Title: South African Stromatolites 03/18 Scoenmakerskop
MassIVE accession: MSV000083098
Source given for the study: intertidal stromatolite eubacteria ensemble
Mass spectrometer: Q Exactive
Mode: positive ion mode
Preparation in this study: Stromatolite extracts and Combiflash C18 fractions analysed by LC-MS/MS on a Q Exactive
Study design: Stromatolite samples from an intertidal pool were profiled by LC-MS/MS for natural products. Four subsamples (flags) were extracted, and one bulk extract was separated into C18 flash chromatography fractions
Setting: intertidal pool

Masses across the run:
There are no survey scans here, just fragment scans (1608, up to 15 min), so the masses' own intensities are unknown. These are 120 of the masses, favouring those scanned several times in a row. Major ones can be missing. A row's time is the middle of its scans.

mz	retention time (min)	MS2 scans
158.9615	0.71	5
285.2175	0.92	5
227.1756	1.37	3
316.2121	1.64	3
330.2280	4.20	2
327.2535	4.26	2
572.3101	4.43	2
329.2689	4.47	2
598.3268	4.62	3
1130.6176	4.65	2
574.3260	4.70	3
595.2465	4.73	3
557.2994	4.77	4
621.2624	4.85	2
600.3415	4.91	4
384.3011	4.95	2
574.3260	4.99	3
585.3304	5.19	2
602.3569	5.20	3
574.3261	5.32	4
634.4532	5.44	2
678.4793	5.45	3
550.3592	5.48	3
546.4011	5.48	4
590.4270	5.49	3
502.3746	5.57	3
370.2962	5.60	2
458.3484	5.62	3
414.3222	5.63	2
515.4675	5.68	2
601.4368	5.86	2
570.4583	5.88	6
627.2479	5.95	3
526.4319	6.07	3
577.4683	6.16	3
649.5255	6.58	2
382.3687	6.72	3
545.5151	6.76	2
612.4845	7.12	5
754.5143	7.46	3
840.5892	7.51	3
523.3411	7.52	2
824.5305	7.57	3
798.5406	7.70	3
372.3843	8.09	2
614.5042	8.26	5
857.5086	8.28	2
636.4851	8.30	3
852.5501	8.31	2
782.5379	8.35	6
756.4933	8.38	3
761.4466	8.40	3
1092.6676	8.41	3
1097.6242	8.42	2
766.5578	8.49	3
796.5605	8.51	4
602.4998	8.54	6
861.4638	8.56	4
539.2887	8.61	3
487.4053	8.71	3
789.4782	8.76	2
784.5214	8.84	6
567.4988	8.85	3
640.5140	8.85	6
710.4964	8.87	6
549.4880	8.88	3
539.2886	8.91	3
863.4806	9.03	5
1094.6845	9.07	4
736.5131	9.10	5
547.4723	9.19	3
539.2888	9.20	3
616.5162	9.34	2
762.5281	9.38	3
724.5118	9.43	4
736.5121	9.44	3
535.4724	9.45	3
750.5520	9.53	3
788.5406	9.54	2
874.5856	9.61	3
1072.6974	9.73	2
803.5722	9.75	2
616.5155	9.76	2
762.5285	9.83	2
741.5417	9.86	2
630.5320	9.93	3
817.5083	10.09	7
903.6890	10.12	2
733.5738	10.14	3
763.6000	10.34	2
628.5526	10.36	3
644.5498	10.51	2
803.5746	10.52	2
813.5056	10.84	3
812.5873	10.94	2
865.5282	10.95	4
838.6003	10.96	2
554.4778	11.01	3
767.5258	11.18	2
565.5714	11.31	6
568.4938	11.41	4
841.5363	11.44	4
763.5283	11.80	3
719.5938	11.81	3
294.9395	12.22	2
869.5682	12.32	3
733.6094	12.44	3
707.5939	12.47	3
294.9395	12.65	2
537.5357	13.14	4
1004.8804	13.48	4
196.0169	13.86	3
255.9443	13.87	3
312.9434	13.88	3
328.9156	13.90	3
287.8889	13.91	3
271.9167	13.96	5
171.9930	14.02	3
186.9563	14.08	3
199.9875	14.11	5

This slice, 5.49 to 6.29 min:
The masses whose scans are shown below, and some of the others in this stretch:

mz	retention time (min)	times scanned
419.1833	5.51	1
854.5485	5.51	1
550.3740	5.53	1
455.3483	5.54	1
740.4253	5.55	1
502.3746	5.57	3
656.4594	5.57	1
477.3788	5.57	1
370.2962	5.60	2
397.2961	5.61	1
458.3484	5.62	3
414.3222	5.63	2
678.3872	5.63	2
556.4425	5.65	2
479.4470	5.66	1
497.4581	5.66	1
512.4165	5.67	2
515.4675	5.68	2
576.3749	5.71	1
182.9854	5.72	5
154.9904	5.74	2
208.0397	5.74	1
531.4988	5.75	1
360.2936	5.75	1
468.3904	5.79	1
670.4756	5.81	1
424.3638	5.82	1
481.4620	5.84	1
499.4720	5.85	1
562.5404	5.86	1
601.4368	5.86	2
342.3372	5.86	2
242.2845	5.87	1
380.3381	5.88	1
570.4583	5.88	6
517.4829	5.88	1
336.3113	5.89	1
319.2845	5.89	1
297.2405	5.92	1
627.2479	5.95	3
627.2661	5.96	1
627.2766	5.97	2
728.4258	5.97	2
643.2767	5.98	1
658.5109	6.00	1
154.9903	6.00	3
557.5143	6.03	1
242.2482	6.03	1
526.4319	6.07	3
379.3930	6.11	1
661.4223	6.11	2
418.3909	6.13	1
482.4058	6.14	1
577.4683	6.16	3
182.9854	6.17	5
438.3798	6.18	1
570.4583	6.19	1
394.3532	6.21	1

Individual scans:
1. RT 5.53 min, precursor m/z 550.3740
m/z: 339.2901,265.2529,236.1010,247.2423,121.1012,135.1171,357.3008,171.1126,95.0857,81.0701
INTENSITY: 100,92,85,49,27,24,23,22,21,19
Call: Low-mass fragments fit 135.1171 C10H15+, 121.1012 C9H13+, 95.0857 C7H11+, 81.0701 C6H9+.

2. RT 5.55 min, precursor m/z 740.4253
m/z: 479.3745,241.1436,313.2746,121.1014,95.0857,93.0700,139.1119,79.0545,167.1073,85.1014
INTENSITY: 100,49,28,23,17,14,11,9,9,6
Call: Likely formula C35H62O13S ([M+NH4]+, ion C35H66NO13S+). Class: Glycerolipids.
Peaks: 79.0545 C6H7+; 85.1014 C6H13+; 93.0700 C7H9+; 95.0857 C7H11+; 121.1014 C9H13+; 139.1119 C9H15O+; 167.1073 C10H15O2+; 241.1436 C13H21O4+; 313.2746 C19H37O3+; 479.3745 C29H51O5+

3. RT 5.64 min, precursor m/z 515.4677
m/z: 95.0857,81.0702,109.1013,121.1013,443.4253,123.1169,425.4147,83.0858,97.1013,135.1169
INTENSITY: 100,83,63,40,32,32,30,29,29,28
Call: Likely formula C31H62O5 ([M+H]+, ion C31H63O5+).
Ranked candidates for C31H62O5 [M+H]+: 2-[2,2,3,3-tetrakis(2-hydroxyethyl)cyclohenicosyl]ethanol, OCCC1CCCCCCCCCCCCCCCCCCC(CCO)(CCO)C1(CCO)CCO 12%; [2,2,3,3-tetrakis(hydroxymethyl)cyclohexacosyl]methanol, OCC1CCCCCCCCCCCCCCCCCCCCCCCC(CO)(CO)C1(CO)CO 6%; none of these 82%
Peaks: 81.0702 C6H9+; 83.0858 C6H11+; 95.0857 C7H11+; 97.1013 C7H13+; 109.1013 C8H13+; 121.1013 C9H13+; 123.1169 C9H15+; 135.1169 C10H15+; 425.4147 C31H53+; 443.4253 C31H55O+

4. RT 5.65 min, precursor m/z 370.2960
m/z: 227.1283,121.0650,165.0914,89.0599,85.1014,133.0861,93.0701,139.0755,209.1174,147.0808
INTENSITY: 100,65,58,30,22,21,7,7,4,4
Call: Likely formula C21H36O4 ([M+NH4]+, ion C21H40NO4+). Class: Phenol ethers.
Ranked candidates for C21H36O4 [M+NH4]+: CCCCCCC(C)(C)c1ccc(OCCOCCOCCO)cc1 29%; none of these 71%
Peaks: 85.1014 C6H13+; 93.0701 C7H9+; 121.0650 C8H9O+; 139.0755 C8H11O2+; 147.0808 C10H11O+; 165.0914 C10H13O2+; 227.1283 C12H19O4+ (C9H21N lost)

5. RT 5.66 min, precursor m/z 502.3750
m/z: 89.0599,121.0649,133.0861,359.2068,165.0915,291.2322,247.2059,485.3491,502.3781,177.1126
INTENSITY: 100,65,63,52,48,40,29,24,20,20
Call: Likely formula C27H48O7 ([M+NH4]+, ion C27H52NO7+).
Ranked candidates for C27H48O7 [M+NH4]+: CCCCCCC(C)(C)c1ccc(OCCOCCOCCOCCOCCOCCO)cc1 21%; CCCCCCCCCc1ccc(OCCOCCOCCOCCOCCOCCO)cc1 14%; none of these 65%
Peaks: 121.0649 C8H9O+; 165.0915 C10H13O2+; 247.2059 C17H27O+; 359.2068 C18H31O7+ (C9H21N lost); 485.3491 C27H49O7+ (NH3 lost); 502.3781 precursor

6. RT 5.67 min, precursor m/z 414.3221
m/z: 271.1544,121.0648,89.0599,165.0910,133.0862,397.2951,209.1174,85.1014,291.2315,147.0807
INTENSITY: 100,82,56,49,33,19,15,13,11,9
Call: Likely formula C23H40O5 ([M+NH4]+, ion C23H44NO5+).
Peaks: 85.1014 C6H13+; 121.0648 C8H9O+; 147.0807 C10H11O+; 165.0910 C10H13O2+; 209.1174 C12H17O3+; 271.1544 C14H23O5+ (C9H21N lost); 397.2951 C23H41O5+ (NH3 lost)

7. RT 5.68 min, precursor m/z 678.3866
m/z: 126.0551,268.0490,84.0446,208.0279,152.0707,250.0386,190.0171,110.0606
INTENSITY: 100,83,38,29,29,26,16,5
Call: Low-mass fragments fit 152.0707 C8H10NO2+, 126.0551 C6H8NO2+, 84.0446 C4H6NO+. Possible markers: 84.0446 (glutamate or glutamine fragment).

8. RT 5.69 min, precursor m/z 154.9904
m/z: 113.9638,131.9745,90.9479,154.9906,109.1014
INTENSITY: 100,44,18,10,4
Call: Reads as inorganic or metal-containing ion.

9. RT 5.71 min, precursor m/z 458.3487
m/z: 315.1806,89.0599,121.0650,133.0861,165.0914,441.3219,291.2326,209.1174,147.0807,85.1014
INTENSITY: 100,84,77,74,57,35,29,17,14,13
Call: Likely formula C25H44O6 ([M+NH4]+, ion C25H48NO6+). Class: Benzene and substituted derivatives.
Ranked candidates for C25H44O6 [M+NH4]+: CCCCCCC(C)(C)c1ccc(OCCOCCOCCOCCOCCO)cc1 28%; CCCCCCCCCc1ccc(OCCOCCOCCOCCOCCO)cc1 14%; none of these 58%
Peaks: 85.1014 C6H13+; 121.0650 C8H9O+; 147.0807 C10H11O+; 165.0914 C10H13O2+; 209.1174 C12H17O3+; 315.1806 C16H27O6+ (C9H21N lost); 441.3219 C25H45O6+ (NH3 lost)

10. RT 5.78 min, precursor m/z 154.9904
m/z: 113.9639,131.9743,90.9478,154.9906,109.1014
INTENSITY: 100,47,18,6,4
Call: Probably not a sample metabolite as such: iron adduct ion, FeC4H7N2O+.

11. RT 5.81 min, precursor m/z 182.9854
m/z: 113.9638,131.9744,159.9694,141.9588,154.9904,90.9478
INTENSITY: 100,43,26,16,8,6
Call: Reads as inorganic or metal-containing ion.

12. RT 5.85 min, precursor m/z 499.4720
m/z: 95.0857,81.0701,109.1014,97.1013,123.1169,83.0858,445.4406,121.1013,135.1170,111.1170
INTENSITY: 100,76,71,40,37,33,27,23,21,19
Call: The ion is C31H63O4+.
Peaks: 81.0701 C6H9+; 83.0858 C6H11+; 95.0857 C7H11+; 97.1013 C7H13+; 109.1014 C8H13+; 111.1170 C8H15+; 121.1013 C9H13+; 123.1169 C9H15+; 135.1170 C10H15+; 445.4406 C31H57O+ (3 H2O lost)

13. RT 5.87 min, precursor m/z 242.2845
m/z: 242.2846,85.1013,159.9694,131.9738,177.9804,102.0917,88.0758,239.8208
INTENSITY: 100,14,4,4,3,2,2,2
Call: The ion is C16H36N+.

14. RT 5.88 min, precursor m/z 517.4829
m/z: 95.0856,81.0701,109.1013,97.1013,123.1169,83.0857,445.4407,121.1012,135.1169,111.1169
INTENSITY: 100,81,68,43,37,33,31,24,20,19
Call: Likely formula C31H64O5 ([M+H]+, ion C31H65O5+).
Peaks: 81.0701 C6H9+; 83.0857 C6H11+; 95.0856 C7H11+; 97.1013 C7H13+; 109.1013 C8H13+; 111.1169 C8H15+; 121.1012 C9H13+; 123.1169 C9H15+; 135.1169 C10H15+; 445.4407 C31H57O+

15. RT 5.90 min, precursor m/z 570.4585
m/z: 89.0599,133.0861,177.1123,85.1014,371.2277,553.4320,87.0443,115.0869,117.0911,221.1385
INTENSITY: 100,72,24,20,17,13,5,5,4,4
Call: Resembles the [M+NH4]+ spectrum of Polidocanol (CCCCCCCCCCCCOCCOCCOCCOCCOCCOCCOCCOCCOCCO, m/z 600.4681); the precursor differs by -CH2O. So [M+NH4]+ of C29H60O9. Treat the relationship as a lead only.
Peaks: 85.1014 C6H13+; 87.0443 C4H7O2+; 89.0599 C4H9O2+; 117.0911 C6H13O2+; 133.0861 C6H13O3+; 177.1123 C8H17O4+; 221.1385 C10H21O5+; 371.2277 C16H35O9+ (C13H29N lost); 553.4320 C29H61O9+ (NH3 lost)

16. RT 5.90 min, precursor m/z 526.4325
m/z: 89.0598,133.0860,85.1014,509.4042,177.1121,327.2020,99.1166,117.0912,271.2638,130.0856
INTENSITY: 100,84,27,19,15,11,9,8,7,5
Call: Likely formula C27H56O8 ([M+NH4]+, ion C27H60NO8+).
Ranked candidates for C27H56O8 [M+NH4]+: CCCCCCCCCCCCCOCCOCCOCCOCCOCCOCCOCCO 19%; CCCCCCCCCCCC(C)OCCOCCOCCOCCOCCOCCOCCO (in silico) 10%; none of these 71%
Peaks: 85.1014 C6H13+; 99.1166 C7H15+; 117.0912 C6H13O2+; 271.2638 C17H35O2+; 327.2020 C14H31O8+ (C13H29N lost); 509.4042 C27H57O8+ (NH3 lost)

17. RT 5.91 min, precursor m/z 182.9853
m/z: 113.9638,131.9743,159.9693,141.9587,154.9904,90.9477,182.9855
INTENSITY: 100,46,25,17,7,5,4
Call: Reads as inorganic or metal-containing ion.

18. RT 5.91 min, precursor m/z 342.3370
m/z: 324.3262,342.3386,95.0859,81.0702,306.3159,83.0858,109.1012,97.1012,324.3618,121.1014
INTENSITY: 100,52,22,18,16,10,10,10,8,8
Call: Likely formula C21H43NO2 ([M+H]+, ion C21H44NO2+).
Peaks: 81.0702 C6H9+; 83.0858 C6H11+; 95.0859 C7H11+; 97.1012 C7H13+; 109.1012 C8H13+; 121.1014 C9H13+; 306.3159 C21H40N+ (2 H2O lost); 324.3262 C21H42NO+ (H2O lost); 342.3386 precursor

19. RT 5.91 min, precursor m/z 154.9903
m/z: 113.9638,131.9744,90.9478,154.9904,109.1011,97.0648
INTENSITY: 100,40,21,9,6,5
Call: Probably not a sample metabolite as such: iron adduct ion, FeC4H7N2O+.

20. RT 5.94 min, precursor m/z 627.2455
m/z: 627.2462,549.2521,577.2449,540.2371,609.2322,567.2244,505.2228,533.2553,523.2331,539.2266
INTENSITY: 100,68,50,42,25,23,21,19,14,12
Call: Likely formula C34H34N4O8 ([M+H]+, ion C34H35N4O8+). This scan alone may not settle the call.
Peaks: 549.2521 C33H33N4O4+ (CH2O4 lost); 567.2244 C32H31N4O6+ (C2H4O2 lost); 627.2462 precursor

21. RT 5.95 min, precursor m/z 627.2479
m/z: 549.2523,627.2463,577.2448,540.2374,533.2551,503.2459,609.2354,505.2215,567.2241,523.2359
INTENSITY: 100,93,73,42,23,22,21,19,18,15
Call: Likely formula C34H34N4O8 ([M+H]+, ion C34H35N4O8+). This scan alone may not settle the call.
Peaks: 503.2459 C32H31N4O2+ (C2H4O6 lost); 523.2359 C31H31N4O4+ (C3H4O4 lost); 549.2523 C33H33N4O4+ (CH2O4 lost); 567.2241 C32H31N4O6+ (C2H4O2 lost); 609.2354 C34H33N4O7+ (H2O lost); 627.2463 precursor

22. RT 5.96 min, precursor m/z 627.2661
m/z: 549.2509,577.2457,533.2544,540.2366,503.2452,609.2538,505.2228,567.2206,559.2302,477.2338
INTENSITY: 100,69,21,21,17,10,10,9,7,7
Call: Best formula C33H32F2N8O3 as [M+H]+; not identified further.
Peaks: 540.2366 C32H28N8O+•; 549.2509 C31H30FN8O+ (C2H3FO2 lost); 577.2457 C32H30FN8O2+ (CH3FO lost); 609.2538 C33H31F2N8O2+ (H2O lost)

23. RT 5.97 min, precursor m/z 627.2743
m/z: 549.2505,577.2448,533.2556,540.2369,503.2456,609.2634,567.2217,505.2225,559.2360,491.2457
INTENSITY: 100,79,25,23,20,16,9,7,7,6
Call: Precursor loses H2O to 609.2634. Candidate ion formulas, none certain: C33H40FN2O9+ 0.50.

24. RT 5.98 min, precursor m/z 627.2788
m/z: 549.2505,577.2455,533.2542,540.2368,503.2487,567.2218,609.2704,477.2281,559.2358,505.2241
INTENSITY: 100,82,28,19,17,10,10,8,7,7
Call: Precursor loses H2O to 609.2704. Candidate ion formulas, none certain: C34H43O11+ 0.77. Top candidate: [M+H]+ of C34H42O11. Assuming C34H43O11+: fragment formulas: 609.2704 C34H41O10+, 577.2455 C33H37O9+, 567.2218 C31H35O10+, 559.2358 C33H35O8+, 549.2505 C32H37O8+, 533.2542 C32H37O7+, 505.2241 C30H33O7+, 477.2281 C29H33O6+.

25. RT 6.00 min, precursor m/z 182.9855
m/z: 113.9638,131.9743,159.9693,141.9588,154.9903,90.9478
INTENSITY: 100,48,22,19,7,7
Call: Reads as inorganic or metal-containing ion.

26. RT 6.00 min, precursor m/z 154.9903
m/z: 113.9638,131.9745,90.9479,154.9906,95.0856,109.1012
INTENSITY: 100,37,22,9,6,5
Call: Probably not a sample metabolite as such: iron adduct ion, FeC4H7N2O+.

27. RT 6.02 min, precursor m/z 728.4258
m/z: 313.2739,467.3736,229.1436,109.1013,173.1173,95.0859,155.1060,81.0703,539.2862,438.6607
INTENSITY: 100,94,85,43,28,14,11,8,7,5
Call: Tentatively the lipid SQDG 25:1;O (C34H62O13S, [M+NH4]+).
Peaks: 81.0703 C6H9+; 95.0859 C7H11+; 109.1013 C8H13+; 155.1060 C9H15O2+; 173.1173 C9H17O3+; 229.1436 C12H21O4+; 313.2739 C19H37O3+; 467.3736 C28H51O5+

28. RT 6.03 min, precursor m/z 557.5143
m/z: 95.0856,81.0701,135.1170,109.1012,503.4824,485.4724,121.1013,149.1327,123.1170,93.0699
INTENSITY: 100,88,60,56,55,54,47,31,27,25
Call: Likely formula C34H68O5 ([M+H]+, ion C34H69O5+).
Ranked candidates for C34H68O5 [M+H]+: 2-[2,2,3,3-tetrakis(2-hydroxyethyl)cyclotetracosyl]ethanol, OCCC1CCCCCCCCCCCCCCCCCCCCCC(CCO)(CCO)C1(CCO)CCO 27%; cyclotetratriacontane-1,1,2,2,3-pentol, OC1CCCCCCCCCCCCCCCCCCCCCCCCCCCCCCCC(O)(O)C1(O)O 7%; [2,2,3,3-tetrakis(hydroxymethyl)cyclononacosyl]methanol, OCC1CCCCCCCCCCCCCCCCCCCCCCCCCCC(CO)(CO)C1(CO)CO 6%; none of these 60%
Peaks: 81.0701 C6H9+; 93.0699 C7H9+; 95.0856 C7H11+; 109.1012 C8H13+; 121.1013 C9H13+; 123.1170 C9H15+; 135.1170 C10H15+; 149.1327 C11H17+; 485.4724 C34H61O+; 503.4824 C34H63O2+ (3 H2O lost)

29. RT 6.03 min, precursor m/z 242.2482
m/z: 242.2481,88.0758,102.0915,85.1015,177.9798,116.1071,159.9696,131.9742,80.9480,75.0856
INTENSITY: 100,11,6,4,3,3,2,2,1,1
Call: Likely formula C15H31NO ([M+H]+, ion C15H32NO+).
Ranked candidates for C15H31NO [M+H]+: Pentadecanamide, CCCCCCCCCCCCCCC(N)=O 27%; none of these 73%
Peaks: 85.1015 C6H13+ (C9H19NO lost); 88.0758 C4H10NO+ (C11H22 lost); 102.0915 C5H12NO+ (C10H20 lost); 116.1071 C6H14NO+ (C9H18 lost); 242.2481 precursor

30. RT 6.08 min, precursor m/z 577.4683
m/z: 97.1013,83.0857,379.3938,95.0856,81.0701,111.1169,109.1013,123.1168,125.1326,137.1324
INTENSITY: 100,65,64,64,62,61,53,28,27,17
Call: Tentatively CC(O)CCCCCCCCCCCCCCCCCCCCCC(O)CCOC1OC(CO)C(O)C(O)C1O or a related isomer (C32H64O8, [M+H]+).
Peaks: 81.0701 C6H9+; 83.0857 C6H11+; 95.0856 C7H11+; 97.1013 C7H13+; 109.1013 C8H13+; 111.1169 C8H15+; 123.1168 C9H15+; 125.1326 C9H17+; 137.1324 C10H17+; 379.3938 C26H51O+ (C6H14O7 lost)

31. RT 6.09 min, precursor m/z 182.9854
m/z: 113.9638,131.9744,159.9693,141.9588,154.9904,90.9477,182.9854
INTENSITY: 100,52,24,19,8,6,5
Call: Reads as inorganic or metal-containing ion.

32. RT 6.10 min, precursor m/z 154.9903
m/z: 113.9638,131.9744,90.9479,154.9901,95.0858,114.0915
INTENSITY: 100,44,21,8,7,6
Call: Probably not a sample metabolite as such: iron adduct ion, FeC4H7N2O+.

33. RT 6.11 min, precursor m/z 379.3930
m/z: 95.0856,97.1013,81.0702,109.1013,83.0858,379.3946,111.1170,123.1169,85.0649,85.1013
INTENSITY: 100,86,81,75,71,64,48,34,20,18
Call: The ion is C26H51O+.
Peaks: 81.0702 C6H9+; 83.0858 C6H11+; 85.0649 C5H9O+; 85.1013 C6H13+; 95.0856 C7H11+; 97.1013 C7H13+; 109.1013 C8H13+; 111.1170 C8H15+; 123.1169 C9H15+; 379.3946 precursor

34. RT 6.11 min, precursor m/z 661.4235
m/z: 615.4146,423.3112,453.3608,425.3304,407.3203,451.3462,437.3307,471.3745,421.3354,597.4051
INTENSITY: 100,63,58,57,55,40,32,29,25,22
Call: Candidate ion formulas, none certain: C40H57N2O6+ 0.29.

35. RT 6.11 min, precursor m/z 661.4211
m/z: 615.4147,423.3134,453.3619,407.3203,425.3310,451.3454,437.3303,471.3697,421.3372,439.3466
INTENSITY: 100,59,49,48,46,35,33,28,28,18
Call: Precursor loses CH2O2 to 615.4147.

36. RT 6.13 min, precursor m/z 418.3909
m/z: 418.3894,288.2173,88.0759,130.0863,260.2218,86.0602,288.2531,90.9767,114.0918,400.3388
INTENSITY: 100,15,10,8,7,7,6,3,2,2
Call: Low-mass fragments fit 130.0863 C6H12NO2+, 114.0918 C6H12NO+, 88.0759 C4H10NO+, 86.0602 C4H8NO+.

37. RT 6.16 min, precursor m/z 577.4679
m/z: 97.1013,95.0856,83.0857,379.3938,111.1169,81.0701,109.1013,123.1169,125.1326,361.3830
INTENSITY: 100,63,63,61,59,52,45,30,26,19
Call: [M+H]+ of C32H64O8; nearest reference CC(O)CCCCCCCCCCCCCCCCCCCCCC(O)CCOC1OC(CO)C(O)C(O)C1O, or a close isomer. Chain isomers are possible.
Peaks: 95.0856 C7H11+; 97.1013 C7H13+; 109.1013 C8H13+; 111.1169 C8H15+; 123.1169 C9H15+; 125.1326 C9H17+; 379.3938 C26H51O+ (C6H14O7 lost)

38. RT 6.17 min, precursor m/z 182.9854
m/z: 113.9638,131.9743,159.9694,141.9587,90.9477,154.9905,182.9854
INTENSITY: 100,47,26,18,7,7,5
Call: Reads as inorganic or metal-containing ion.

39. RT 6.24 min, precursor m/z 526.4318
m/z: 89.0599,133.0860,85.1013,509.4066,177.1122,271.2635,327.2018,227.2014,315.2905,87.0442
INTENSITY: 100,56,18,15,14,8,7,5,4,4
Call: Likely formula C27H56O8 ([M+NH4]+, ion C27H60NO8+).
Ranked candidates for C27H56O8 [M+NH4]+: CCCCCCCCCCCCCOCCOCCOCCOCCOCCOCCOCCO 19%; CCCCCCCCCCCC(C)OCCOCCOCCOCCOCCOCCOCCO (in silico) 10%; none of these 71%
Peaks: 85.1013 C6H13+; 87.0442 C4H7O2+; 227.2014 C14H27O2+; 271.2635 C17H35O2+; 327.2018 C14H31O8+ (C13H29N lost); 509.4066 C27H57O8+ (NH3 lost)

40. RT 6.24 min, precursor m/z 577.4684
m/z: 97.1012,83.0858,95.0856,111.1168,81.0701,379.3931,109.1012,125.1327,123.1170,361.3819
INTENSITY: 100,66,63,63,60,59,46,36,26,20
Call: Tentatively CC(O)CCCCCCCCCCCCCCCCCCCCCC(O)CCOC1OC(CO)C(O)C(O)C1O or a related isomer (C32H64O8, [M+H]+).
Peaks: 81.0701 C6H9+; 83.0858 C6H11+; 95.0856 C7H11+; 97.1012 C7H13+; 109.1012 C8H13+; 111.1168 C8H15+; 123.1170 C9H15+; 125.1327 C9H17+; 379.3931 C26H51O+ (C6H14O7 lost)

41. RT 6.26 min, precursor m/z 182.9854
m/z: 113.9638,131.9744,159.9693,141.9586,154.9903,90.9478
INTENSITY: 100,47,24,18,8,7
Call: Reads as inorganic or metal-containing ion.

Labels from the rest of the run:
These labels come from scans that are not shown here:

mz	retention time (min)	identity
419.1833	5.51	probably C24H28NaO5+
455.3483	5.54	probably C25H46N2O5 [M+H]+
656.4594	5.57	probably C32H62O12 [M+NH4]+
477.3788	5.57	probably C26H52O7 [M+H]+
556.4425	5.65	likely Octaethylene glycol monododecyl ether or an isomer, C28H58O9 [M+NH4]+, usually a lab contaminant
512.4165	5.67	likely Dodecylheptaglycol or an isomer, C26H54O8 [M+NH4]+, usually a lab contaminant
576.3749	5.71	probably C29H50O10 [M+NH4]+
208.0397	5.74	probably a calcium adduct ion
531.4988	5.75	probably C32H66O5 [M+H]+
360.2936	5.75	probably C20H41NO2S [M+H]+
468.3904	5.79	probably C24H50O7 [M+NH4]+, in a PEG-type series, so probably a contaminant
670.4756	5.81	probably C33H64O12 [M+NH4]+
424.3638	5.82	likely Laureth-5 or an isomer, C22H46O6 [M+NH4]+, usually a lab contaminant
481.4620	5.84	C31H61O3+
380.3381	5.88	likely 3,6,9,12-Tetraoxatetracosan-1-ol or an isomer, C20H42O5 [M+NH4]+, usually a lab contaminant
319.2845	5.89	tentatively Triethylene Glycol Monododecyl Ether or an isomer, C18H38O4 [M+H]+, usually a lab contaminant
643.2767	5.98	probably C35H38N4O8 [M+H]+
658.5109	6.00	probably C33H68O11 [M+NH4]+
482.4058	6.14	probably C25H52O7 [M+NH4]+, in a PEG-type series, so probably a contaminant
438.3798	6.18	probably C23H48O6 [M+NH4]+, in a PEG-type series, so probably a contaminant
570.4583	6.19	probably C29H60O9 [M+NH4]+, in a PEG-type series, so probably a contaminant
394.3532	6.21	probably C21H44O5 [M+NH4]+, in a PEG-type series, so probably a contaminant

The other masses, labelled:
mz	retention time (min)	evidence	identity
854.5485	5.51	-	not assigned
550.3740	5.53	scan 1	not assigned
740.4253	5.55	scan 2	probably C35H62O13S [M+NH4]+
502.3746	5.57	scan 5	probably C27H48O7 [M+NH4]+, in a PEG-type series, so probably a contaminant
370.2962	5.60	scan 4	probably C21H36O4 [M+NH4]+, in a PEG-type series, so probably a contaminant
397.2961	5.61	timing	probably [M+H]+ of the molecule that gives 414.3222 (C23H40O5), in a PEG-type series, so probably a contaminant
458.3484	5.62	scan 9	probably C25H44O6 [M+NH4]+, in a PEG-type series, so probably a contaminant
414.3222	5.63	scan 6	probably C23H40O5 [M+NH4]+, in a PEG-type series, so probably a contaminant
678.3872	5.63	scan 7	not assigned
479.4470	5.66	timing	probably [M+H-2H2O]+ of the molecule that gives 515.4675 (C31H62O5)
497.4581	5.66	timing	probably [M+H-H2O]+ of the molecule that gives 515.4675 (C31H62O5)
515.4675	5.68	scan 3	probably C31H62O5 [M+H]+
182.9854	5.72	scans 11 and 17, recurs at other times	probably an inorganic or metal-containing ion (perhaps background, or a peak's tail)
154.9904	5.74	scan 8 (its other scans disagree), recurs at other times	probably an inorganic or metal-containing ion (perhaps background, or a peak's tail)
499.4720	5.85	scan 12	C31H63O4+
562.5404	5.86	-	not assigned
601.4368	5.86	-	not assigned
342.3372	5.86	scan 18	probably C21H43NO2 [M+H]+
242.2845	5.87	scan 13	probably C16H36N+
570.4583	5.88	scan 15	probably C29H60O9 [M+NH4]+, in a PEG-type series, so probably a contaminant
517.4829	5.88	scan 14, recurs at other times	probably C31H64O5 [M+H]+ (perhaps background, or a peak's tail)
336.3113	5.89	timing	probably [M+NH4]+ of the molecule that gives 319.2845 (tentatively Triethylene Glycol Monododecyl Ether or an isomer), usually a lab contaminant
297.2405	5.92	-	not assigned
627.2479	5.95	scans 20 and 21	probably C34H34N4O8 [M+H]+
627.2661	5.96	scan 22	probably C33H32F2N8O3 [M+H]+
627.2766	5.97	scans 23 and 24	not assigned
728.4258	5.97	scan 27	tentatively SQDG 25:1;O, C34H62O13S [M+NH4]+
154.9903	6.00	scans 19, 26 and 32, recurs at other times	probably an iron adduct ion (perhaps background, or a peak's tail)
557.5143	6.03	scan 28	probably C34H68O5 [M+H]+
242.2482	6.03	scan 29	probably C15H31NO [M+H]+
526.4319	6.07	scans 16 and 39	probably C27H56O8 [M+NH4]+, in a PEG-type series, so probably a contaminant
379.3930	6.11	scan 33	C26H51O+
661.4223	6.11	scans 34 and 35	not assigned
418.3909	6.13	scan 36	not assigned
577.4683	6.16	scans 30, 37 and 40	tentatively CC(O)CCCCCCCCCCCCCCCCCCCCCC(O)CCOC1OC(CO)C(O)C(O)C1O or an isomer, C32H64O8 [M+H]+
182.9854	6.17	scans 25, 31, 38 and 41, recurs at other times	probably an inorganic or metal-containing ion (perhaps background, or a peak's tail)

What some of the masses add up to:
- At 5.63 min, 2 masses probably come from one molecule, C23H40O5, in a PEG-type series, so probably a contaminant: 414.3222 [M+NH4]+ and 397.2961 [M+H]+.
- At 5.68 min, 3 masses probably come from one molecule, C31H62O5: 515.4675 [M+H]+, 497.4581 [M+H-H2O]+ and 479.4470 [M+H-2H2O]+.
- At 5.89 min, 2 masses probably come from one molecule, tentatively Triethylene Glycol Monododecyl Ether or an isomer (C18H38O4), usually a lab contaminant: 319.2845 [M+H]+ and 336.3113 [M+NH4]+.